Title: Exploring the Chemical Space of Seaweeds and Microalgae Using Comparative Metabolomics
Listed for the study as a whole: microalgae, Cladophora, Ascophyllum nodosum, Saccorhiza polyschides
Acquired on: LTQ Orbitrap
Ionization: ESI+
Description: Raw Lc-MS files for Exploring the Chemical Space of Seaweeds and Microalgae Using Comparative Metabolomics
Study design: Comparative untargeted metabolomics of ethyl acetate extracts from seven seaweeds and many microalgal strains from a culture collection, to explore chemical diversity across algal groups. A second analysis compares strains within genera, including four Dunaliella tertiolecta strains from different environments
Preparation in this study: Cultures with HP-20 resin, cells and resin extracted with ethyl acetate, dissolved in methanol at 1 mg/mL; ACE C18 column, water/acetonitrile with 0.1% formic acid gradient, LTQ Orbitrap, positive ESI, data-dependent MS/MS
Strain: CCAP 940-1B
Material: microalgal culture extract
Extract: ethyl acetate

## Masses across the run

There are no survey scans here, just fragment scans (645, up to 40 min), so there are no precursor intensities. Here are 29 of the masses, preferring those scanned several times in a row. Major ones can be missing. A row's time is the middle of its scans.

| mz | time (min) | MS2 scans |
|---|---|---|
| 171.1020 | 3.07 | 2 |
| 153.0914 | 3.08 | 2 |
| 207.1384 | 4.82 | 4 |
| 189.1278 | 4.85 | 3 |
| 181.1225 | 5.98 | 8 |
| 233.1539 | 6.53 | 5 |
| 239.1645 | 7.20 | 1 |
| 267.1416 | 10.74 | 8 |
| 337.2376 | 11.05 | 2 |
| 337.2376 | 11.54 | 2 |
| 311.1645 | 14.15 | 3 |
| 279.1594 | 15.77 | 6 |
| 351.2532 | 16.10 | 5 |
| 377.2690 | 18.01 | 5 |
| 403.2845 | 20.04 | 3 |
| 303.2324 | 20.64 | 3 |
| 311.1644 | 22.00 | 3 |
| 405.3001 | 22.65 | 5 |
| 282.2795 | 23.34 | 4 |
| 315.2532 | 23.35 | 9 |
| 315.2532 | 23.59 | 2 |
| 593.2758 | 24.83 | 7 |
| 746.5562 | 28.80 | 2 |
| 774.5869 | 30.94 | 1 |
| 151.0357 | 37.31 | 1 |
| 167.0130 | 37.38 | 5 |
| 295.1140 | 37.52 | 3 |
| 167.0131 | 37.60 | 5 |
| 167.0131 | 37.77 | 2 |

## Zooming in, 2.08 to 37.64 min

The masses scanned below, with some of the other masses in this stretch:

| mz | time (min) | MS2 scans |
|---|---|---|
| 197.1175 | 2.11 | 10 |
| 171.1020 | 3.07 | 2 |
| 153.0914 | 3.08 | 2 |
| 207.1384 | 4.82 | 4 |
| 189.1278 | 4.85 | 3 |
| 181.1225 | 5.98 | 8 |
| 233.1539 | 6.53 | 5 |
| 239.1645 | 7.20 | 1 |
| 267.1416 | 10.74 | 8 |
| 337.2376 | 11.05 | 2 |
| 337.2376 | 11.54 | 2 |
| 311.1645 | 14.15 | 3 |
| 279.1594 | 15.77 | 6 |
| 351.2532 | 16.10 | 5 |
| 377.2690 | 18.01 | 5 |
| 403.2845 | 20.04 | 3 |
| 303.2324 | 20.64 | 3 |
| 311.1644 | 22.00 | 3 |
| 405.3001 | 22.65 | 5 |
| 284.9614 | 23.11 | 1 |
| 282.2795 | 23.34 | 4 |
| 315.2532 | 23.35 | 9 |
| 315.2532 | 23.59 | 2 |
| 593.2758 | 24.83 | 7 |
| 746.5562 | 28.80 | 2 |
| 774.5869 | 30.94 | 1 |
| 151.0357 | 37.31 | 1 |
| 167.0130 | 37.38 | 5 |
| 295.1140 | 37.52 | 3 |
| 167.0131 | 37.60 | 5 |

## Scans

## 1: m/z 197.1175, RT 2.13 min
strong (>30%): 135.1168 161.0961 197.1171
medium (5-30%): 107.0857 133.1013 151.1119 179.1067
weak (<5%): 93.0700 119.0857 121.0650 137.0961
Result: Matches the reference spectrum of Loliolide. Formula C11H16O3, ion [M+H]+, structure CC1(C)CC(O)CC2(C)OC(=O)C=C12.
Fragment ions: m/z 93.0700 C7H9+ | m/z 107.0857 C8H11+ (loss of C3H6O3) | m/z 119.0857 C9H11+ (loss of C2H6O3) | m/z 121.0650 C8H9O+ (loss of C3H8O2) | m/z 133.1013 C10H13+ (loss of CH2O2 + H2O) | m/z 135.1168 C10H15+ (loss of CH2O3) | m/z 137.0961 C9H13O+ (loss of C2H4O2) | m/z 151.1119 C10H15O+ (loss of CH2O2) | m/z 161.0961 C11H13O+ (loss of 2 H2O) | m/z 179.1067 C11H15O2+ (loss of H2O) | m/z 197.1171 precursor

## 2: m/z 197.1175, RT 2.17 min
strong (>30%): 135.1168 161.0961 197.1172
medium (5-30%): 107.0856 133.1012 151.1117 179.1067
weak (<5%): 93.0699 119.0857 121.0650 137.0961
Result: [M+H]+ of C11H16O3. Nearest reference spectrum Loliolide, CC1(C)CC(O)CC2(C)OC(=O)C=C12; the fit is partial, so an isomer is as likely.
Fragment ions: m/z 93.0699 C7H9+ | m/z 107.0856 C8H11+ (loss of C3H6O3) | m/z 119.0857 C9H11+ (loss of C2H6O3) | m/z 121.0650 C8H9O+ (loss of C3H8O2) | m/z 133.1012 C10H13+ (loss of CH2O2 + H2O) | m/z 135.1168 C10H15+ (loss of CH2O3) | m/z 137.0961 C9H13O+ (loss of C2H4O2) | m/z 151.1117 C10H15O+ (loss of CH2O2) | m/z 161.0961 C11H13O+ (loss of 2 H2O) | m/z 179.1067 C11H15O2+ (loss of H2O) | m/z 197.1172 precursor

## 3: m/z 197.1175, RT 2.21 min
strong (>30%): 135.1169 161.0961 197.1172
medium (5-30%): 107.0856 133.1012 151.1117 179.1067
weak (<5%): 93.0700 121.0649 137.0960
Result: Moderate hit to Loliolide, CC1(C)CC(O)CC2(C)OC(=O)C=C12; C11H16O3 as [M+H]+. The formula is firmer than the structure.
Fragment ions: m/z 93.0700 C7H9+ | m/z 107.0856 C8H11+ (loss of C3H6O3) | m/z 121.0649 C8H9O+ (loss of C3H8O2) | m/z 133.1012 C10H13+ (loss of CH2O2 + H2O) | m/z 135.1169 C10H15+ (loss of CH2O3) | m/z 137.0960 C9H13O+ (loss of C2H4O2) | m/z 151.1117 C10H15O+ (loss of CH2O2) | m/z 161.0961 C11H13O+ (loss of 2 H2O) | m/z 179.1067 C11H15O2+ (loss of H2O) | m/z 197.1172 precursor

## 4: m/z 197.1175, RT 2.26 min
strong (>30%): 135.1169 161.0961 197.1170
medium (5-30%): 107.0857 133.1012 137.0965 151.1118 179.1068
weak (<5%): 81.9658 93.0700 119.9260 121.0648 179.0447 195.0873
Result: C11H16O3, [M+H]+: Loliolide or an isomer (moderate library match). CC1(C)CC(O)CC2(C)OC(=O)C=C12.
Fragment ions: m/z 93.0700 C7H9+ | m/z 107.0857 C8H11+ (loss of C3H6O3) | m/z 121.0648 C8H9O+ (loss of C3H8O2) | m/z 133.1012 C10H13+ (loss of CH2O2 + H2O) | m/z 135.1169 C10H15+ (loss of CH2O3) | m/z 137.0965 C9H13O+ (loss of C2H4O2) | m/z 151.1118 C10H15O+ (loss of CH2O2) | m/z 161.0961 C11H13O+ (loss of 2 H2O) | m/z 179.1068 C11H15O2+ (loss of H2O) | m/z 197.1170 precursor

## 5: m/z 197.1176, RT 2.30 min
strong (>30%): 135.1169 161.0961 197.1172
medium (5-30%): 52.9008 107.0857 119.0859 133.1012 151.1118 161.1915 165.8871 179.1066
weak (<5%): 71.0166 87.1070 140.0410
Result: C11H16O3, [M+H]+: Loliolide or an isomer (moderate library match). CC1(C)CC(O)CC2(C)OC(=O)C=C12.
Fragment ions: m/z 107.0857 C8H11+ (loss of C3H6O3) | m/z 119.0859 C9H11+ (loss of C2H6O3) | m/z 133.1012 C10H13+ (loss of CH2O2 + H2O) | m/z 135.1169 C10H15+ (loss of CH2O3) | m/z 151.1118 C10H15O+ (loss of CH2O2) | m/z 161.0961 C11H13O+ (loss of 2 H2O) | m/z 179.1066 C11H15O2+ (loss of H2O) | m/z 197.1172 precursor

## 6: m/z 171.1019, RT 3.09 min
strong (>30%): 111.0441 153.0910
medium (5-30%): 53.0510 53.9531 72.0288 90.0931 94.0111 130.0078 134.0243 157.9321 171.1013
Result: Ion formula probably C9H15O3+.
Fragment ions: m/z 111.0441 C6H7O2+ (loss of C3H8O) | m/z 153.0910 C9H13O2+ (loss of H2O) | m/z 171.1013 precursor

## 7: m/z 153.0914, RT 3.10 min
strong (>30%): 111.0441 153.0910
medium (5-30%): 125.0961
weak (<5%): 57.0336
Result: The ion is C9H13O2+.
Fragment ions: m/z 57.0336 C3H5O+ (loss of C6H8O) | m/z 111.0441 C6H7O2+ (loss of C3H6) | m/z 125.0961 C8H13O+ (loss of CO) | m/z 153.0910 precursor

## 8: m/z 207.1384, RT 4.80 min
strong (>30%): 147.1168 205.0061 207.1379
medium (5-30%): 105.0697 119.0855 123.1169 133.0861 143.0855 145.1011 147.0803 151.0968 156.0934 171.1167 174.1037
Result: Ion formula probably C13H19O2+.
Fragment ions: m/z 105.0697 C8H9+ | m/z 119.0855 C9H11+ (loss of C4H8O2) | m/z 123.1169 C9H15+ (loss of C4H4O2) | m/z 143.0855 C11H11+ | m/z 145.1011 C11H13+ (loss of C2H6O2) | m/z 147.0803 C10H11O+ (loss of C3H8O) | m/z 147.1168 C11H15+ (loss of C2H4O2) | m/z 156.0934 C12H12+• | m/z 171.1167 C13H15+ (loss of 2 H2O) | m/z 174.1037 C12H14O+• | m/z 207.1379 precursor

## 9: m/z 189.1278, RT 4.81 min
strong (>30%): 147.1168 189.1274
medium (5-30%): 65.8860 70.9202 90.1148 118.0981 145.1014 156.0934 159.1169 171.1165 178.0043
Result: The ion is C13H17O+.
Fragment ions: m/z 145.1014 C11H13+ (loss of C2H4O) | m/z 147.1168 C11H15+ (loss of C2H2O) | m/z 156.0934 C12H12+• | m/z 159.1169 C12H15+ (loss of CH2O) | m/z 171.1165 C13H15+ (loss of H2O) | m/z 189.1274 precursor

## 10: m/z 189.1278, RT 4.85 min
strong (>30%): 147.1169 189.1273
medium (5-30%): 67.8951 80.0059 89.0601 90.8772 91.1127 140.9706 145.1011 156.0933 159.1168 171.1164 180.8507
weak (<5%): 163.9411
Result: The ion is C13H17O+.
Fragment ions: m/z 145.1011 C11H13+ (loss of C2H4O) | m/z 147.1169 C11H15+ (loss of C2H2O) | m/z 156.0933 C12H12+• | m/z 159.1168 C12H15+ (loss of CH2O) | m/z 171.1164 C13H15+ (loss of H2O) | m/z 189.1273 precursor

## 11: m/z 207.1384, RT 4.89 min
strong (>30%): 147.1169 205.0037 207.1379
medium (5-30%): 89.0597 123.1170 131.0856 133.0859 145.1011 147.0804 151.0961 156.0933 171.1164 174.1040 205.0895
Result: The ion is C13H19O2+.
Fragment ions: m/z 123.1170 C9H15+ (loss of C4H4O2) | m/z 131.0856 C10H11+ (loss of C3H8O2) | m/z 145.1011 C11H13+ (loss of C2H6O2) | m/z 147.0804 C10H11O+ (loss of C3H8O) | m/z 147.1169 C11H15+ (loss of C2H4O2) | m/z 156.0933 C12H12+• | m/z 171.1164 C13H15+ (loss of 2 H2O) | m/z 174.1040 C12H14O+• | m/z 207.1379 precursor

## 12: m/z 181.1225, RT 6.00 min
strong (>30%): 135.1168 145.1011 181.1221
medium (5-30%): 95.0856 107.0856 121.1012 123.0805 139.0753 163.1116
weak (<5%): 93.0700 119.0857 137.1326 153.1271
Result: Level 2: Dihydroactinidiolide | C11H16O2 | [M+H]+ | CC1(C)CCCC2(C)OC(=O)C=C12.
Fragment ions: m/z 93.0700 C7H9+ (loss of C4H8O2) | m/z 95.0856 C7H11+ (loss of C4H6O2) | m/z 107.0856 C8H11+ (loss of C3H6O2) | m/z 119.0857 C9H11+ (loss of C2H6O2) | m/z 121.1012 C9H13+ (loss of C2H4O2) | m/z 123.0805 C8H11O+ (loss of C3H6O) | m/z 135.1168 C10H15+ (loss of CH2O2) | m/z 137.1326 C10H17+ (loss of CO2) | m/z 139.0753 C8H11O2+ (loss of C3H6) | m/z 145.1011 C11H13+ (loss of 2 H2O) | m/z 153.1271 C10H17O+ (loss of CO) | m/z 163.1116 C11H15O+ (loss of H2O) | m/z 181.1221 precursor

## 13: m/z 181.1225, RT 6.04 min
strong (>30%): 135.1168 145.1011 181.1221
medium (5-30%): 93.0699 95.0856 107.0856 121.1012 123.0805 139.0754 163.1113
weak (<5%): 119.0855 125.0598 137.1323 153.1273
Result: Putatively Dihydroactinidiolide (C11H16O2, [M+H]+): CC12CCCC(C)(C)C1=CC(=O)O2.
Fragment ions: m/z 93.0699 C7H9+ (loss of C4H8O2) | m/z 95.0856 C7H11+ (loss of C4H6O2) | m/z 107.0856 C8H11+ (loss of C3H6O2) | m/z 119.0855 C9H11+ (loss of C2H6O2) | m/z 121.1012 C9H13+ (loss of C2H4O2) | m/z 123.0805 C8H11O+ (loss of C3H6O) | m/z 125.0598 C7H9O2+ (loss of C4H8) | m/z 135.1168 C10H15+ (loss of CH2O2) | m/z 137.1323 C10H17+ (loss of CO2) | m/z 139.0754 C8H11O2+ (loss of C3H6) | m/z 145.1011 C11H13+ (loss of 2 H2O) | m/z 153.1273 C10H17O+ (loss of CO) | m/z 163.1113 C11H15O+ (loss of H2O) | m/z 181.1221 precursor

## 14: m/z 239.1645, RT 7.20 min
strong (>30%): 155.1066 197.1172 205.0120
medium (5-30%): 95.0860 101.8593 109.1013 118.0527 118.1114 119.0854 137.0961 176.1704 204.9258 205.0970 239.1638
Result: Ion formula probably C14H23O3+.
Fragment ions: m/z 95.0860 C7H11+ | m/z 109.1013 C8H13+ | m/z 119.0854 C9H11+ | m/z 137.0961 C9H13O+ | m/z 155.1066 C9H15O2+ (loss of C5H8O) | m/z 197.1172 C11H17O3+ (loss of C3H6) | m/z 239.1638 precursor

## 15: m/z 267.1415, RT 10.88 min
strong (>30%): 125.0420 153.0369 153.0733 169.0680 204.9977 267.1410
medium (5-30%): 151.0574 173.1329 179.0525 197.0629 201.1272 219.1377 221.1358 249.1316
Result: Ion formula probably C15H23O2S+.
Fragment ions: m/z 125.0420 C7H9S+ | m/z 151.0574 C9H11S+ | m/z 153.0369 C8H9OS+ | m/z 153.0733 C9H13S+ | m/z 169.0680 C9H13OS+ (loss of C6H10O) | m/z 173.1329 C13H17+ (loss of C2H6O2S) | m/z 179.0525 C10H11OS+ (loss of C5H12O) | m/z 197.0629 C10H13O2S+ (loss of C5H10) | m/z 201.1272 C14H17O+ | m/z 219.1377 C14H19O2+ (loss of CH4S) | m/z 249.1316 C15H21OS+ (loss of H2O) | m/z 267.1410 precursor

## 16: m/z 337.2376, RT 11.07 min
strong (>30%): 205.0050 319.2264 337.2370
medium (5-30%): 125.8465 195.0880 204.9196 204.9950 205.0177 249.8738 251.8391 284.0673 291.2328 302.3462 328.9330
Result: The ion is C20H33O4+.

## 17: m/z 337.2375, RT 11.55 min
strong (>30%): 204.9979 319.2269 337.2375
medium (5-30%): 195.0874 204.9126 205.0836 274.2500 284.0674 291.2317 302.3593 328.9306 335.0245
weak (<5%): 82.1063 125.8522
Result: Neutral losses: H2O to 319.2269, CH2O2 to 291.2317. No formula scored well. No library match.

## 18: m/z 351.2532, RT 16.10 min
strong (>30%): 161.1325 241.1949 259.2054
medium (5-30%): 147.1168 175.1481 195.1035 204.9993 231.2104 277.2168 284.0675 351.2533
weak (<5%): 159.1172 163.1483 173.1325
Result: The ion is C21H35O4+.
Fragment ions: m/z 147.1168 C11H15+ | m/z 159.1172 C12H15+ | m/z 161.1325 C12H17+ | m/z 163.1483 C12H19+ | m/z 173.1325 C13H17+ | m/z 175.1481 C13H19+ | m/z 231.2104 C17H27+ | m/z 241.1949 C18H25+ | m/z 259.2054 C18H27O+ (loss of C3H8O3) | m/z 277.2168 C18H29O2+ (loss of C3H6O2) | m/z 351.2533 precursor

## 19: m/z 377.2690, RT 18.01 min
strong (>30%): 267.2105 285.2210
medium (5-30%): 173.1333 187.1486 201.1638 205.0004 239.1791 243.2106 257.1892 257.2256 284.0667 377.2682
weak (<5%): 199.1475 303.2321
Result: The ion is C23H37O4+.
Fragment ions: m/z 173.1333 C13H17+ | m/z 187.1486 C14H19+ | m/z 199.1475 C15H19+ | m/z 201.1638 C15H21+ | m/z 243.2106 C18H27+ | m/z 257.1892 C18H25O+ | m/z 257.2256 C19H29+ | m/z 267.2105 C20H27+ | m/z 285.2210 C20H29O+ (loss of C3H8O3) | m/z 303.2321 C20H31O2+ (loss of C3H6O2) | m/z 377.2682 precursor

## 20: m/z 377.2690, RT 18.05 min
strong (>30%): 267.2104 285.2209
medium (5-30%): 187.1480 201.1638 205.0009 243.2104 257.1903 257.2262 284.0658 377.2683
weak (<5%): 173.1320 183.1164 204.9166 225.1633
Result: The ion is C23H37O4+.
Fragment ions: m/z 173.1320 C13H17+ | m/z 183.1164 C14H15+ | m/z 187.1480 C14H19+ | m/z 201.1638 C15H21+ | m/z 243.2104 C18H27+ | m/z 257.1903 C18H25O+ | m/z 257.2262 C19H29+ | m/z 267.2104 C20H27+ | m/z 285.2209 C20H29O+ (loss of C3H8O3) | m/z 377.2683 precursor

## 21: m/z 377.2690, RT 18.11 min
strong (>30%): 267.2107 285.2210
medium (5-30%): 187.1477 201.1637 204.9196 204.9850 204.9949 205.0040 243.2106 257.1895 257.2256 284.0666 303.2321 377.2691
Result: The ion is C23H37O4+.
Fragment ions: m/z 187.1477 C14H19+ | m/z 201.1637 C15H21+ | m/z 243.2106 C18H27+ | m/z 257.1895 C18H25O+ | m/z 257.2256 C19H29+ | m/z 267.2107 C20H27+ | m/z 285.2210 C20H29O+ (loss of C3H8O3) | m/z 303.2321 C20H31O2+ (loss of C3H6O2) | m/z 377.2691 precursor

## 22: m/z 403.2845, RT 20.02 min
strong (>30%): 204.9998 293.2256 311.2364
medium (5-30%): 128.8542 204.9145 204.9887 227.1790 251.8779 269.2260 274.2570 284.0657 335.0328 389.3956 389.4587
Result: Ion C25H39O4+, likely [M+H]+ of C25H38O4; structure open. A better scan would help confirm this.
Fragment ions: m/z 227.1790 C17H23+ | m/z 269.2260 C20H29+ | m/z 293.2256 C22H29+ | m/z 311.2364 C22H31O+ (loss of C3H8O3)

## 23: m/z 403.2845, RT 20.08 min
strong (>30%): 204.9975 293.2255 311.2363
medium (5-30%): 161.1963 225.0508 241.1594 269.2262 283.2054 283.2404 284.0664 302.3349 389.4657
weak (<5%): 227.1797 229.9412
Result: The ion is C25H39O4+.
Fragment ions: m/z 227.1797 C17H23+ | m/z 241.1594 C17H21O+ | m/z 269.2262 C20H29+ | m/z 283.2054 C20H27O+ | m/z 293.2255 C22H29+ | m/z 311.2363 C22H31O+ (loss of C3H8O3)

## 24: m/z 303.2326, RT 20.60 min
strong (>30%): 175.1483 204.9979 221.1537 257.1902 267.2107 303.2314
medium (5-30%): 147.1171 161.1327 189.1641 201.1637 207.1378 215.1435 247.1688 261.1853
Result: The ion is C20H31O2+.
Fragment ions: m/z 147.1171 C11H15+ | m/z 161.1327 C12H17+ | m/z 175.1483 C13H19+ | m/z 189.1641 C14H21+ | m/z 201.1637 C15H21+ | m/z 207.1378 C13H19O2+ (loss of C7H12) | m/z 215.1435 C15H19O+ (loss of C5H12O) | m/z 221.1537 C14H21O2+ (loss of C6H10) | m/z 247.1688 C16H23O2+ (loss of C4H8) | m/z 257.1902 C18H25O+ (loss of C2H6O) | m/z 261.1853 C17H25O2+ (loss of C3H6) | m/z 267.2107 C20H27+ (loss of 2 H2O) | m/z 303.2314 precursor

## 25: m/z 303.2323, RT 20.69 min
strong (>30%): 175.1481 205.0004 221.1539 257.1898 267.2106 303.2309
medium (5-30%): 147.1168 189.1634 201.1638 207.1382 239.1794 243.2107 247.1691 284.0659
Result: The ion is C20H31O2+.
Fragment ions: m/z 147.1168 C11H15+ | m/z 175.1481 C13H19+ | m/z 189.1634 C14H21+ | m/z 201.1638 C15H21+ | m/z 207.1382 C13H19O2+ (loss of C7H12) | m/z 221.1539 C14H21O2+ (loss of C6H10) | m/z 239.1794 C18H23+ | m/z 243.2107 C18H27+ (loss of C2H4O2) | m/z 247.1691 C16H23O2+ (loss of C4H8) | m/z 257.1898 C18H25O+ (loss of C2H6O) | m/z 267.2106 C20H27+ (loss of 2 H2O) | m/z 303.2309 precursor

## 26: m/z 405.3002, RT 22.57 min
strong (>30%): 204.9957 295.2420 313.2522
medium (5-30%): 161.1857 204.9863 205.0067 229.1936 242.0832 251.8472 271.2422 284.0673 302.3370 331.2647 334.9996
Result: Ion C25H41O4+, likely [M+H]+ of C25H40O4; structure open.
Fragment ions: m/z 271.2422 C20H31+ | m/z 295.2420 C22H31+ | m/z 313.2522 C22H33O+ (loss of C3H8O3)

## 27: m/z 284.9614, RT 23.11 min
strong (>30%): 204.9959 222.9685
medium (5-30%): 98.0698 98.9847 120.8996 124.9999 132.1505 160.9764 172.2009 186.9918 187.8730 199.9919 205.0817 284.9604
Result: Likely Tris(2-chloroethyl) phosphate, O=P(OCCCl)(OCCCl)OCCCl (C6H12Cl3O4P, [M+H]+). A better scan would help confirm this.
Structure candidates for C6H12Cl3O4P [M+H]+, most likely first: Tris(2-chloroethyl) phosphate, O=P(OCCCl)(OCCCl)OCCCl (0.87) | not listed (0.13)

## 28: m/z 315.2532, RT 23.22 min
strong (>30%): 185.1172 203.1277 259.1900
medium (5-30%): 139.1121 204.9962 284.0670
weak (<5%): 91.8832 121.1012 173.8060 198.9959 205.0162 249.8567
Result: Likely Dibutyl sebacate, CCCCOC(=O)CCCCCCCCC(=O)OCCCC (C18H34O4, [M+H]+).
Structure candidates for C18H34O4 [M+H]+, most likely first: Dibutyl sebacate, CCCCOC(=O)CCCCCCCCC(=O)OCCCC (0.84) | not listed (0.16)
Fragment ions: m/z 139.1121 C9H15O+ | m/z 185.1172 C10H17O3+ | m/z 203.1277 C10H19O4+ | m/z 259.1900 C14H27O4+ (loss of C4H8)

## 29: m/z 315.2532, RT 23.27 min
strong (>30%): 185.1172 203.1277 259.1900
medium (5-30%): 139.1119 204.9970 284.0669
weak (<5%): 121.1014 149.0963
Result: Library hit: Dibutyl sebacate; C18H34O4; [M+H]+; CCCCOC(=O)CCCCCCCCC(=O)OCCCC.
Fragment ions: m/z 121.1014 C9H13+ | m/z 139.1119 C9H15O+ | m/z 149.0963 C10H13O+ | m/z 185.1172 C10H17O3+ | m/z 203.1277 C10H19O4+ | m/z 259.1900 C14H27O4+ (loss of C4H8)

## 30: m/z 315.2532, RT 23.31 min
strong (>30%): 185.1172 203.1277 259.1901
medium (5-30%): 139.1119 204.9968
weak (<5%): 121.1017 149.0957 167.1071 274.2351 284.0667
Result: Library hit: Dibutyl sebacate; C18H34O4; [M+H]+; C(CCCCCCC(=O)OCCCC)CC(=O)OCCCC. A positional isomer or stereoisomer could give the same spectrum.
Fragment ions: m/z 121.1017 C9H13+ | m/z 139.1119 C9H15O+ | m/z 149.0957 C10H13O+ | m/z 167.1071 C10H15O2+ | m/z 185.1172 C10H17O3+ | m/z 203.1277 C10H19O4+ | m/z 259.1901 C14H27O4+ (loss of C4H8)

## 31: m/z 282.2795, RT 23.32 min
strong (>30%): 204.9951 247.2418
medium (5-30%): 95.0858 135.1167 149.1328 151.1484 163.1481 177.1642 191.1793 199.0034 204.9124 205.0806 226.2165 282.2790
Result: The ion is C18H36NO+.
Fragment ions: m/z 95.0858 C7H11+ | m/z 135.1167 C10H15+ | m/z 149.1328 C11H17+ | m/z 151.1484 C11H19+ | m/z 226.2165 C14H28NO+ (loss of C4H8) | m/z 247.2418 C18H31+ (loss of H2O + NH3) | m/z 282.2790 precursor

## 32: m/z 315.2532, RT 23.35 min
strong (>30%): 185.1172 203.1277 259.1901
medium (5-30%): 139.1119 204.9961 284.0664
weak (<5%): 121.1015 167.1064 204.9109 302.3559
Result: Level 3: C18H34O4 | [M+H]+ | Dibutyl sebacate or isomer | C(C)CCOC(=O)CCCCCCCCC(=O)OCCCC.
Fragment ions: m/z 121.1015 C9H13+ | m/z 139.1119 C9H15O+ | m/z 167.1064 C10H15O2+ | m/z 185.1172 C10H17O3+ | m/z 203.1277 C10H19O4+ | m/z 259.1901 C14H27O4+ (loss of C4H8)

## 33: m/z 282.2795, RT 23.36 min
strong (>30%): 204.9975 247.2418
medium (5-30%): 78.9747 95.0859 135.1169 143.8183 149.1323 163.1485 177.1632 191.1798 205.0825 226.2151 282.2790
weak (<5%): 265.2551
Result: The ion is C18H36NO+.
Fragment ions: m/z 95.0859 C7H11+ | m/z 135.1169 C10H15+ | m/z 149.1323 C11H17+ | m/z 247.2418 C18H31+ (loss of H2O + NH3) | m/z 282.2790 precursor

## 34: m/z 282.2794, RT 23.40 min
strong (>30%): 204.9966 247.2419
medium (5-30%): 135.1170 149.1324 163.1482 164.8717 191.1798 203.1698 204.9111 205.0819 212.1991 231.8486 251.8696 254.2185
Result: The ion is C18H36NO+.
Fragment ions: m/z 135.1170 C10H15+ | m/z 149.1324 C11H17+ | m/z 247.2419 C18H31+ (loss of H2O + NH3)

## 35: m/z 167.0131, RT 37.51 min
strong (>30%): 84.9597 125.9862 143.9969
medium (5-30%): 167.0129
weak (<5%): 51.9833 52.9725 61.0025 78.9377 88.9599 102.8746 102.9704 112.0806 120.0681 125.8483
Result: Likely inorganic or metal-containing ion.

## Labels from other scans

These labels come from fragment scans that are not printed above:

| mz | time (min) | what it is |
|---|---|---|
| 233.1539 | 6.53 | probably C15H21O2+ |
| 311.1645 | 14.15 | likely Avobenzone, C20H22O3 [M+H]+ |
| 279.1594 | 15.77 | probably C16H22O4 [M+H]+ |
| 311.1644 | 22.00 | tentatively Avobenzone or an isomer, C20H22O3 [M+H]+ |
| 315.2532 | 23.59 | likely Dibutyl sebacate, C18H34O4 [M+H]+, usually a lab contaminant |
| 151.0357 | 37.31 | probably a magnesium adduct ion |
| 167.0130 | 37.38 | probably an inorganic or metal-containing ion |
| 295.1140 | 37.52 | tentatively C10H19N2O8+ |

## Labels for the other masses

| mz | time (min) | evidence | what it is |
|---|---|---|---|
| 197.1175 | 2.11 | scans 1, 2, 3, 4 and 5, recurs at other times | putatively Loliolide, C11H16O3 [M+H]+ (perhaps background, or a peak's tail) |
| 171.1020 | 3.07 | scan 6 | tentatively C9H15O3+ |
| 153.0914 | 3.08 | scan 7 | C9H13O2+ |
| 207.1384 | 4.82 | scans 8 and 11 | tentatively C13H19O2+ |
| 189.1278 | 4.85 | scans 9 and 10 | C13H17O+ |
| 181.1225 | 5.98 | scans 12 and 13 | putatively Dihydroactinidiolide, C11H16O2 [M+H]+ |
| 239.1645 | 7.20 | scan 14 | tentatively C14H23O3+ |
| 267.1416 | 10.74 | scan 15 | tentatively C15H23O2S+ |
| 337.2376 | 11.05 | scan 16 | probably C20H33O4+ |
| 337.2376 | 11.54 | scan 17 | unassigned |
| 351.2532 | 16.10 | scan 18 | C21H35O4+ |
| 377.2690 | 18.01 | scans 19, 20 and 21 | C23H37O4+ |
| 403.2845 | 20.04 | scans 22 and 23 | probably C25H38O4 [M+H]+ |
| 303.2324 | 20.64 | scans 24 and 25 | C20H31O2+ |
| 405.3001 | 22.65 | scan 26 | probably C25H40O4 [M+H]+ |
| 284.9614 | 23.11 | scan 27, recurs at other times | likely Tris(2-chloroethyl) phosphate, C6H12Cl3O4P [M+H]+, usually a lab contaminant (perhaps background, or a peak's tail) |
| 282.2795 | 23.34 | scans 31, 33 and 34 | C18H36NO+ |
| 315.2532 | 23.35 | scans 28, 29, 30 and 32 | likely Dibutyl sebacate, C18H34O4 [M+H]+, usually a lab contaminant |
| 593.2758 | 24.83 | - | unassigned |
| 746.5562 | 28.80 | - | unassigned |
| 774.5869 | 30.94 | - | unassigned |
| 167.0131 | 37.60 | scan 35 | probably an inorganic or metal-containing ion |
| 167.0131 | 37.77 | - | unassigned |